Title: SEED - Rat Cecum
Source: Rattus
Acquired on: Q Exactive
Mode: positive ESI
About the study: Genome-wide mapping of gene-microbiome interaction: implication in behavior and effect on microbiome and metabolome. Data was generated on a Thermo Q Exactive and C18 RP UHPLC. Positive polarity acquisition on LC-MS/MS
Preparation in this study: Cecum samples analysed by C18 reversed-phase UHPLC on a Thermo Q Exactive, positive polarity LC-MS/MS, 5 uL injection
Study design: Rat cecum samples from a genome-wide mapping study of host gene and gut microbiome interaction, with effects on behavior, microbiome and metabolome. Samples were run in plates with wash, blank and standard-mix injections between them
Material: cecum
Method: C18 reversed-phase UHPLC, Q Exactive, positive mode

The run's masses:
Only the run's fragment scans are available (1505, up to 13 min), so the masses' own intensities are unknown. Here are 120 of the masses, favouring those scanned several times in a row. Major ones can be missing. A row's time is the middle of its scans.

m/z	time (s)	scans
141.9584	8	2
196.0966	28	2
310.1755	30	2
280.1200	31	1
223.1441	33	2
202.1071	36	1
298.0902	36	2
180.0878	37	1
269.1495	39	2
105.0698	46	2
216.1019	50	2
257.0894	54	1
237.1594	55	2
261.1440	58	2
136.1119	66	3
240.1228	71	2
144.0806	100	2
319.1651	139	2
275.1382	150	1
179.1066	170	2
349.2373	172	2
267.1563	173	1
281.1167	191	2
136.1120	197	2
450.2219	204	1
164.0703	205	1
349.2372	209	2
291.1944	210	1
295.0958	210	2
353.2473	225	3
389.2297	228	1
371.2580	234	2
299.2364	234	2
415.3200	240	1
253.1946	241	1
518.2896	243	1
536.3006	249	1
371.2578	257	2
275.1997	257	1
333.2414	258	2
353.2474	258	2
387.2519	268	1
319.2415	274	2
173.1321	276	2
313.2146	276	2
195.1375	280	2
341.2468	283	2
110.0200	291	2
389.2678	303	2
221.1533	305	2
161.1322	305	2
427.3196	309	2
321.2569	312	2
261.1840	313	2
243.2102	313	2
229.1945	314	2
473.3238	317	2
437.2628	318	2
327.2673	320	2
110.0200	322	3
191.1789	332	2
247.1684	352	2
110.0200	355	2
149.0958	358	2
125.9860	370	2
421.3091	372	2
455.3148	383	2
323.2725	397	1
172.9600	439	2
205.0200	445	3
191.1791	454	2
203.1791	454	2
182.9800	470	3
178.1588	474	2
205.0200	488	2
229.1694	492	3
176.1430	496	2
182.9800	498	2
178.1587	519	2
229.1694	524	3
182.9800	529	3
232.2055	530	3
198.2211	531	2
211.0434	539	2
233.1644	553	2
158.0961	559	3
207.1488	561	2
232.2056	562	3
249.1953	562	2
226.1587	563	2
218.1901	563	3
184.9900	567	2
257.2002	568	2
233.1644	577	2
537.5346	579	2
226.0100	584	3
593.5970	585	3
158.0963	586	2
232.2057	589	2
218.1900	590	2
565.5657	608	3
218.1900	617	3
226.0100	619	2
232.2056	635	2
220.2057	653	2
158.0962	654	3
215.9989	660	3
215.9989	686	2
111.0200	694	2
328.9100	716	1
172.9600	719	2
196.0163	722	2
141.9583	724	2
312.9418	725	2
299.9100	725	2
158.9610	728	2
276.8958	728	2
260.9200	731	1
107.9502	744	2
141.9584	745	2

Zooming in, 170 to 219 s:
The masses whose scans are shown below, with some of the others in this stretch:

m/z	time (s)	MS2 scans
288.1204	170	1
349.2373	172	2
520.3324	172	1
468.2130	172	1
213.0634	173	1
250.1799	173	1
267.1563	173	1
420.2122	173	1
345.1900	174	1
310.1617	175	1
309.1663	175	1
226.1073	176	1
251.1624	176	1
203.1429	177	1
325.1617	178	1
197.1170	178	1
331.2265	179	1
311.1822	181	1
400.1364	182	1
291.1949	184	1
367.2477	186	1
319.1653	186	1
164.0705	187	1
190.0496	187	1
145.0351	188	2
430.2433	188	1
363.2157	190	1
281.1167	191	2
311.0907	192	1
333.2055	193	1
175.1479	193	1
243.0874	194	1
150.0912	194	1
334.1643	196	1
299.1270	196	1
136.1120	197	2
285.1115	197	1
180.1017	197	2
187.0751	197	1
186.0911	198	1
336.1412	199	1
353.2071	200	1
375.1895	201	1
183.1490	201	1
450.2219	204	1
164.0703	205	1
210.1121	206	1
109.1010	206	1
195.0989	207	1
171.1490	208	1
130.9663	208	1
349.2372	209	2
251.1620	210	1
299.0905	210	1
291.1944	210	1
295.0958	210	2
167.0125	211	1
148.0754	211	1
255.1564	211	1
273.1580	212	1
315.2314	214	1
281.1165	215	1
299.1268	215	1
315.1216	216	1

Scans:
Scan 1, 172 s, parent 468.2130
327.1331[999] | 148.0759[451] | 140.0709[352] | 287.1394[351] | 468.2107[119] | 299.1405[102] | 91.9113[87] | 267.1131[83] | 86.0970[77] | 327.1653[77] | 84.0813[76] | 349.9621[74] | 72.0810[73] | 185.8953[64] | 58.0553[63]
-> By mass alone: 140.0709 C7H10NO2+, 84.0813 C5H10N+, 72.0810 C4H10N+. Tentative formulas, best first: C20H35N3NaO6S+ 0.21.

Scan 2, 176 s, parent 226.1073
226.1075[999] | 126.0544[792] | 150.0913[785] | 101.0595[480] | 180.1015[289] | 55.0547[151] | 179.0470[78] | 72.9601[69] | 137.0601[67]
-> Ion C11H16NO4+, likely [M+H]+ of C11H15NO4; structure open. Estimated probability 0.93. Likely class: Organooxygen compounds.
Assigned peaks:
  55.0547: C4H7+
  101.0595: C5H9O2+
  126.0544: C6H8NO2+
  137.0601: C8H9O2+
  150.0913: C9H12NO+
  180.1015: C10H14NO2+
  226.1075: precursor
Chance of each structure for C11H15NO4 [M+H]+:
  O=C(O)CCCCn1cccc1C(=O)CO (in silico) 13%
  other 87%

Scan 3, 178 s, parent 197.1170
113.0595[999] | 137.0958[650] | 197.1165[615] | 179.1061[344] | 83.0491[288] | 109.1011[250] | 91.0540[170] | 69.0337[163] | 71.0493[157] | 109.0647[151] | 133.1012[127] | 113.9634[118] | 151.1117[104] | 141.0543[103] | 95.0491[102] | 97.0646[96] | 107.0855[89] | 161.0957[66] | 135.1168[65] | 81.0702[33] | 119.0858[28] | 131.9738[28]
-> Level 3: related to the [M+H]+ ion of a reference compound, C=CCc1cc(OC)c(O)cc1C, with +H2O (+18.0106 Da). Ion formula C11H17O3+. Treat the relationship as a lead only.
Assigned peaks:
  81.0702: C6H9+
  91.0540: C7H7+
  95.0491: C6H7O+
  107.0855: C8H11+
  109.0647: C7H9O+
  109.1011: C8H13+
  113.0595: C6H9O2+
  119.0858: C9H11+
  133.1012: C10H13+
  135.1168: C10H15+
  137.0958: C9H13O+
  141.0543: C7H9O3+
  151.1117: C10H15O+
  161.0957: C11H13O+
  179.1061: C11H15O2+
  197.1165: precursor

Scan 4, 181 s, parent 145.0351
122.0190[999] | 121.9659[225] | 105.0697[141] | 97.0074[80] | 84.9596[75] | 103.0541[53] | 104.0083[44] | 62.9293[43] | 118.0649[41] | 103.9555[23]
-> Not annotated.

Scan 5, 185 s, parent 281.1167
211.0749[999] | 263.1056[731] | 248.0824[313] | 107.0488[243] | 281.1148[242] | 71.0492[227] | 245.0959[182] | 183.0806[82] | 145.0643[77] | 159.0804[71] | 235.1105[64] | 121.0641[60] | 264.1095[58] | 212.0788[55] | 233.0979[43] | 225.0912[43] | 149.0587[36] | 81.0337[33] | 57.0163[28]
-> Composition C18H17O3+; not identified further. Estimated probability 1.00.
Assigned peaks:
  71.0492: C4H7O+
  107.0488: C7H7O+
  121.0641: C8H9O+
  145.0643: C10H9O+
  159.0804: C11H11O+
  183.0806: C13H11O+
  211.0749: C14H11O2+
  225.0912: C15H13O2+
  235.1105: C17H15O+
  245.0959: C18H13O+
  248.0824: C17H12O2+•
  263.1056: C18H15O2+
  281.1148: precursor

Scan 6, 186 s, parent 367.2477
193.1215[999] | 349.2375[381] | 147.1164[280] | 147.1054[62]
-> Composition C21H35O5+; not identified further. Estimated probability 0.93.
Assigned peaks:
  147.1164: C11H15+
  193.1215: C12H17O2+
  349.2375: C21H33O4+
Chance of each structure for C21H34O5 [M+H]+:
  Cortolone, CC12CCC(O)CC1CCC1C2C(=O)CC2(C)C1CCC2(O)C(O)CO 13%
  other 87%

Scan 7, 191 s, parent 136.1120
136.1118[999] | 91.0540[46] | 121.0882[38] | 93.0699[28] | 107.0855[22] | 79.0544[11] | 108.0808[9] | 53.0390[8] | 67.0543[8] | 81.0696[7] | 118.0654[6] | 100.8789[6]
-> Composition C9H14N+; not identified further. Estimated probability 1.00.
Assigned peaks:
  53.0390: C4H5+
  67.0543: C5H7+
  79.0544: C6H7+
  81.0696: C6H9+
  91.0540: C7H7+
  93.0699: C7H9+
  107.0855: C8H11+
  108.0808: C7H10N+
  121.0882: C8H11N+•
  136.1118: precursor

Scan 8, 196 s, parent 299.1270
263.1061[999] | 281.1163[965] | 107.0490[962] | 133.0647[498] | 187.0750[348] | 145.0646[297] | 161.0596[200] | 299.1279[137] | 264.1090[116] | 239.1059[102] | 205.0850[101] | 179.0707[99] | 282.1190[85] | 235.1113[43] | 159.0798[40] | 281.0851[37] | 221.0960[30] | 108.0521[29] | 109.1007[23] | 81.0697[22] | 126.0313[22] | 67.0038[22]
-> C18H18O4, seen as [M+H]+. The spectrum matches Enterolactone, O=C1OCC(Cc2cccc(O)c2)C1Cc1cccc(O)c1 (MSI level 2).
Assigned peaks:
  107.0490: C7H7O+ (piece *Cc1cccc(O)c1)
  133.0647: C9H9O+
  145.0646: C10H9O+
  159.0798: C11H11O+
  161.0596: C10H9O2+
  179.0707: C10H11O3+
  187.0750: C12H11O2+
  205.0850: C12H13O3+
  235.1113: C17H15O+
  239.1059: C16H15O2+
  263.1061: C18H15O2+
  281.1163: C18H17O3+
  299.1279: precursor

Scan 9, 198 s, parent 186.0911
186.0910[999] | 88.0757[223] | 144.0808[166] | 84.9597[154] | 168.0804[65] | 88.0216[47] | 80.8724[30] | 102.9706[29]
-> Ion C12H12NO+, likely [M+H]+ of C12H11NO; structure open.

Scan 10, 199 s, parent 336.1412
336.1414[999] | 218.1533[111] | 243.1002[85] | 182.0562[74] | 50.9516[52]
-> Best ion formula, uncertain: C15H23NNaO6+. A better scan would help confirm this. Estimated probability 0.69.
Assigned peaks:
  182.0562: C9H10O4+•
  218.1533: C14H20NO+
  243.1002: C15H15O3+
  336.1414: precursor

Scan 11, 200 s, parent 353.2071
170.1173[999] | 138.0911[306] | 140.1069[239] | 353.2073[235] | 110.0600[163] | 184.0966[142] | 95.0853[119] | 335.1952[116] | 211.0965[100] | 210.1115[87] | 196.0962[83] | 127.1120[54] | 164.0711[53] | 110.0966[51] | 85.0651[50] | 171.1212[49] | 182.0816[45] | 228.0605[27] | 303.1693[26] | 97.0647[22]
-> Best ion formula, uncertain: C21H30NaO3+. Another ion of the same compound would help confirm this. Much of the strong signal is not assigned to this ion.

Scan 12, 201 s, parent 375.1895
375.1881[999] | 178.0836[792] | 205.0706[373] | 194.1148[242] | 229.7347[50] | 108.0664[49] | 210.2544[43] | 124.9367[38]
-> Best ion formula, uncertain: C18H28N2NaO5+. Estimated probability 0.66.
Assigned peaks:
  178.0836: C8H13NNaO2+
  194.1148: C9H17NNaO2+
  205.0706: C9H12NNaO3+•
  375.1881: precursor

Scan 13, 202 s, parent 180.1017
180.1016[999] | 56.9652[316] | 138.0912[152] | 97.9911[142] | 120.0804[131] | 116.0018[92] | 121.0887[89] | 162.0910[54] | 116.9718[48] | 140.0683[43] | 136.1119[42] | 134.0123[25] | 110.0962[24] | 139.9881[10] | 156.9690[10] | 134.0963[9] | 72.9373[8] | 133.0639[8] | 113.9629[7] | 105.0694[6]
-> Composition C10H14NO2+; not identified further.

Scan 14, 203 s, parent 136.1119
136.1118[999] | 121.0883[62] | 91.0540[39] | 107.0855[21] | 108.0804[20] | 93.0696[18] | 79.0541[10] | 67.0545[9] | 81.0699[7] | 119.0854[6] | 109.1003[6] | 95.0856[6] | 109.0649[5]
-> Composition C9H14N+; not identified further. Estimated probability 1.00.
Assigned peaks:
  67.0545: C5H7+
  79.0541: C6H7+
  81.0699: C6H9+
  91.0540: C7H7+
  93.0696: C7H9+
  95.0856: C7H11+
  107.0855: C8H11+
  108.0804: C7H10N+
  109.1003: C8H13+
  119.0854: C9H11+
  121.0883: C8H11N+•
  136.1118: precursor

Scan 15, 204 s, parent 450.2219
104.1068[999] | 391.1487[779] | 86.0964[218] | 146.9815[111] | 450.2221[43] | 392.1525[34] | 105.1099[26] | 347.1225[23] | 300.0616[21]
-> Tentatively the lipid LPC 10:0;O (C18H38NO8P, [M+Na]+). Estimated probability 0.85.
Assigned peaks:
  86.0964: C5H12N+
  104.1068: C5H14NO+
  146.9815: C2H5NaO4P+
  391.1487: C15H29NaO8P+
  450.2221: precursor

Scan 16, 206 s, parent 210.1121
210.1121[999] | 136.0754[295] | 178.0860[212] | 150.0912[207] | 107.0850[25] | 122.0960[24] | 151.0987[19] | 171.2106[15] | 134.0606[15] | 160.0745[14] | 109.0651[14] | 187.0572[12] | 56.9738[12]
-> Ion C11H16NO3+, likely [M+H]+ of C11H15NO3; structure open. Estimated probability 0.86.
Assigned peaks:
  107.0850: C8H11+
  109.0651: C7H9O+
  122.0960: C8H12N+
  134.0606: C8H8NO+
  136.0754: C8H10NO+
  150.0912: C9H12NO+
  160.0745: C10H10NO+
  178.0860: C10H12NO2+
  210.1121: precursor

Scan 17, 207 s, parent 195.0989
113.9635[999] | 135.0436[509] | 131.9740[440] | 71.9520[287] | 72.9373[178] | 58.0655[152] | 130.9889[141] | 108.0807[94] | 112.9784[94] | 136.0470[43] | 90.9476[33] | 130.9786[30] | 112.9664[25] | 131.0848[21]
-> By mass alone: 58.0655 C3H8N+.

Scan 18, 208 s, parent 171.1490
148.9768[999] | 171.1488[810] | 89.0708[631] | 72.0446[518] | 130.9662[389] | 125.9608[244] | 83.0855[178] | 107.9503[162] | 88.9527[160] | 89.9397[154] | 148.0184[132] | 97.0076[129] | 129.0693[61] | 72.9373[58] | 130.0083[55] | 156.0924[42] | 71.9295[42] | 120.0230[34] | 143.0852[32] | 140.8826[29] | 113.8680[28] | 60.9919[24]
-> Best ion formula, uncertain: C9H19N2O+.

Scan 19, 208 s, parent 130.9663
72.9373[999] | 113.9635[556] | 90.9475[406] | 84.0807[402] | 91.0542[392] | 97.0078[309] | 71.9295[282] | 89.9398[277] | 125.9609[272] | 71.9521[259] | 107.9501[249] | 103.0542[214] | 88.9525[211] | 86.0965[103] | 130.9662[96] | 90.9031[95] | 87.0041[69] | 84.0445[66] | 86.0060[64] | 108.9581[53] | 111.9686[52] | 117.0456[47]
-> Reads as inorganic or metal-containing ion. Estimated probability 0.80.

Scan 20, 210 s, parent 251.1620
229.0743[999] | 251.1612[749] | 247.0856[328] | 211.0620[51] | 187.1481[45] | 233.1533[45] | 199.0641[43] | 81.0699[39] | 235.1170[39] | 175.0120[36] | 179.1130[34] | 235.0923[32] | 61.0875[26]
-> Best ion formula, uncertain: C13H24NaO3+. A better scan would help confirm this. Much of the strong signal is not assigned to this ion.

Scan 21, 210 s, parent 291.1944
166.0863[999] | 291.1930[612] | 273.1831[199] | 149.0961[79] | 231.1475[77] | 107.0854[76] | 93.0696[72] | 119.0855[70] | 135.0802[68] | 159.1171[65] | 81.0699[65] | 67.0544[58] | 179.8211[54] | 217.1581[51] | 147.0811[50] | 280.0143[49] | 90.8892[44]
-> Mass differences fit H2O to 273.1831. By mass alone: 159.1171 C12H15+, 149.0961 C10H13O+, 135.0802 C9H11O+, 119.0855 C9H11+, 107.0854 C8H11+, 93.0696 C7H9+, 81.0699 C6H9+, 67.0544 C5H7+.

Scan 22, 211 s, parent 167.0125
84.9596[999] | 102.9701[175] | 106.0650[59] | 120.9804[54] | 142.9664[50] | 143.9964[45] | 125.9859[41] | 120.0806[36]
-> Reads as calcium adduct ion (CaC5H7N2O2+). Estimated probability 0.86.

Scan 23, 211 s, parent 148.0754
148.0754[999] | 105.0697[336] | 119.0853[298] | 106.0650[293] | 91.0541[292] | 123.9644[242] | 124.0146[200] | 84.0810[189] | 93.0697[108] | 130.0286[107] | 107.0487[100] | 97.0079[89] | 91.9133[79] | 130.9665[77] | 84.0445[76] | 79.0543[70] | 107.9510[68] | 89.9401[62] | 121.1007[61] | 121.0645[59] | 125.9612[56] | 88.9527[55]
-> Composition C9H10NO+; not identified further.

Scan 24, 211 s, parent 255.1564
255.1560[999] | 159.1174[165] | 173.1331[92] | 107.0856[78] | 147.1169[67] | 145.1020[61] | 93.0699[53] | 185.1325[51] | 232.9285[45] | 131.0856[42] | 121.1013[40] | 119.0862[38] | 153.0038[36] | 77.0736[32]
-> No annotation.

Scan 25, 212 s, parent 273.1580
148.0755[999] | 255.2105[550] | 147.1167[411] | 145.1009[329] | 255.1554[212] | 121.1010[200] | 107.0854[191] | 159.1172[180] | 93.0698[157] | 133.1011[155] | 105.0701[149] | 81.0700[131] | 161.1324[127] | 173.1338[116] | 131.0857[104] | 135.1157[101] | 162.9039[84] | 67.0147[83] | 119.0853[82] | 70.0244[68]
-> Best ion formula, uncertain: C16H21N2O2+. A better scan would help confirm this. Estimated probability 0.65.
Assigned peaks:
  81.0700: C6H9+
  93.0698: C7H9+
  105.0701: C8H9+
  107.0854: C8H11+
  119.0853: C9H11+
  121.1010: C9H13+
  131.0857: C10H11+
  133.1011: C10H13+
  135.1157: C10H15+
  145.1009: C11H13+
  147.1167: C11H15+
  148.0755: C9H10NO+
  159.1172: C12H15+
  161.1324: C12H17+

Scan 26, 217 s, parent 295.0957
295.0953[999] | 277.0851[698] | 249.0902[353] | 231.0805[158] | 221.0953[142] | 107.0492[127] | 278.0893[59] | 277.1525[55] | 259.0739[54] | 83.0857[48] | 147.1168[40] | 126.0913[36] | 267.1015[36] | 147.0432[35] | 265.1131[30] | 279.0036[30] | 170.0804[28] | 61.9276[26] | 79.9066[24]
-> Composition C18H15O4+; not identified further. Estimated probability 0.99.
Assigned peaks:
  107.0492: C7H7O+
  147.0432: C9H7O2+
  221.0953: C16H13O+
  231.0805: C17H11O+
  249.0902: C17H13O2+
  259.0739: C18H11O2+
  267.1015: C17H15O3+
  277.0851: C18H13O3+
  295.0953: precursor

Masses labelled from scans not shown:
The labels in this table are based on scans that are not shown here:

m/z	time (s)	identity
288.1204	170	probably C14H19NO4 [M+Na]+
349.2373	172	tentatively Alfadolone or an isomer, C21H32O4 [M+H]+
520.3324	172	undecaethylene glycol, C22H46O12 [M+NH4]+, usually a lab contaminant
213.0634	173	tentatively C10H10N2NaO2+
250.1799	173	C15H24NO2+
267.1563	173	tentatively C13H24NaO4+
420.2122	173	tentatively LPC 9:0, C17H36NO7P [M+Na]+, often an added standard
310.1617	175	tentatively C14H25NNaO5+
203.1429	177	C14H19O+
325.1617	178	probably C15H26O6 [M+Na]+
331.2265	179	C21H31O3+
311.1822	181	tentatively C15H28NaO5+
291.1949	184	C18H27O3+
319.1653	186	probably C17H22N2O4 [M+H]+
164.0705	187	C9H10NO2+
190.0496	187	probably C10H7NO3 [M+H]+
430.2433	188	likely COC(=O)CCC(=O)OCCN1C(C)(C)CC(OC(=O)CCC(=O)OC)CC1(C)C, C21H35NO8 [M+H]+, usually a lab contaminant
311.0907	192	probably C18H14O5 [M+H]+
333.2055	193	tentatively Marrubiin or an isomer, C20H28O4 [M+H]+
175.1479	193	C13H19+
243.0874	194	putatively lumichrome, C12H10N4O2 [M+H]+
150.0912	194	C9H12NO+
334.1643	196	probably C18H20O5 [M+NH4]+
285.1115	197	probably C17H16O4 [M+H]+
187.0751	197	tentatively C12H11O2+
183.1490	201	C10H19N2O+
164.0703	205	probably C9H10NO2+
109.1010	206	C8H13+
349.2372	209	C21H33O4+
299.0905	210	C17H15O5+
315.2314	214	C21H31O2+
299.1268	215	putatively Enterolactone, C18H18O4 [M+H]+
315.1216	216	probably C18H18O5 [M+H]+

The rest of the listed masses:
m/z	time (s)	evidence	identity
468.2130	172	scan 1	no label
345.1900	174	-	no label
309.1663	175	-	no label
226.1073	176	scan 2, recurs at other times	probably C11H15NO4 [M+H]+ (perhaps background, or a peak's tail)
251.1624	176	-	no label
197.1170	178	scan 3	C11H17O3+
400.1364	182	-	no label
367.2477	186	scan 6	C21H35O5+
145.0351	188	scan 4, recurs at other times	no label (perhaps background, or a peak's tail)
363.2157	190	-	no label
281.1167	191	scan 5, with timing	probably [M+H-2H2O]+ of the molecule that gives 334.1643 (C18H20O5)
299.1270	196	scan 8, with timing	putatively Enterolactone, C18H18O4 [M+H]+, though it may just be [M+H-H2O]+ of the molecule that gives 334.1643 (C18H20O5)
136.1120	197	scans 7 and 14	C9H14N+
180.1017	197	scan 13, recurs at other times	probably C10H14NO2+ (perhaps background, or a peak's tail)
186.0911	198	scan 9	probably C12H11NO [M+H]+
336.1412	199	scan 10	tentatively C15H23NNaO6+
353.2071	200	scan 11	tentatively C21H30NaO3+ (the spectrum may be mixed)
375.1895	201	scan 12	tentatively C18H28N2NaO5+
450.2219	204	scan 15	tentatively LPC 10:0;O, C18H38NO8P [M+Na]+
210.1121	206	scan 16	probably C11H15NO3 [M+H]+
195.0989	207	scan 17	no label
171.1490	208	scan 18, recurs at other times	tentatively C9H19N2O+ (perhaps background, or a peak's tail)
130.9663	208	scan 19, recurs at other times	probably an inorganic or metal-containing ion (perhaps background, or a peak's tail)
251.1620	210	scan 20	tentatively C13H24NaO3+ (the spectrum may be mixed)
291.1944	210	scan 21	no label
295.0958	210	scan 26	C18H15O4+
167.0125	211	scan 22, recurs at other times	probably a calcium adduct ion (perhaps background, or a peak's tail)
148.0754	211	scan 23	probably C9H10NO+
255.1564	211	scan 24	no label
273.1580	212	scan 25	tentatively C16H21N2O2+
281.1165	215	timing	probably [M+H-H2O]+ of the molecule that gives 299.1268 (putatively Enterolactone)

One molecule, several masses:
- At 196 s, 2 masses probably come from one molecule, C18H20O5: 334.1643 [M+NH4]+ and 281.1167 [M+H-2H2O]+.
- At 215 s, 2 masses probably come from one molecule, putatively Enterolactone (C18H18O4): 299.1268 [M+H]+ and 281.1165 [M+H-H2O]+.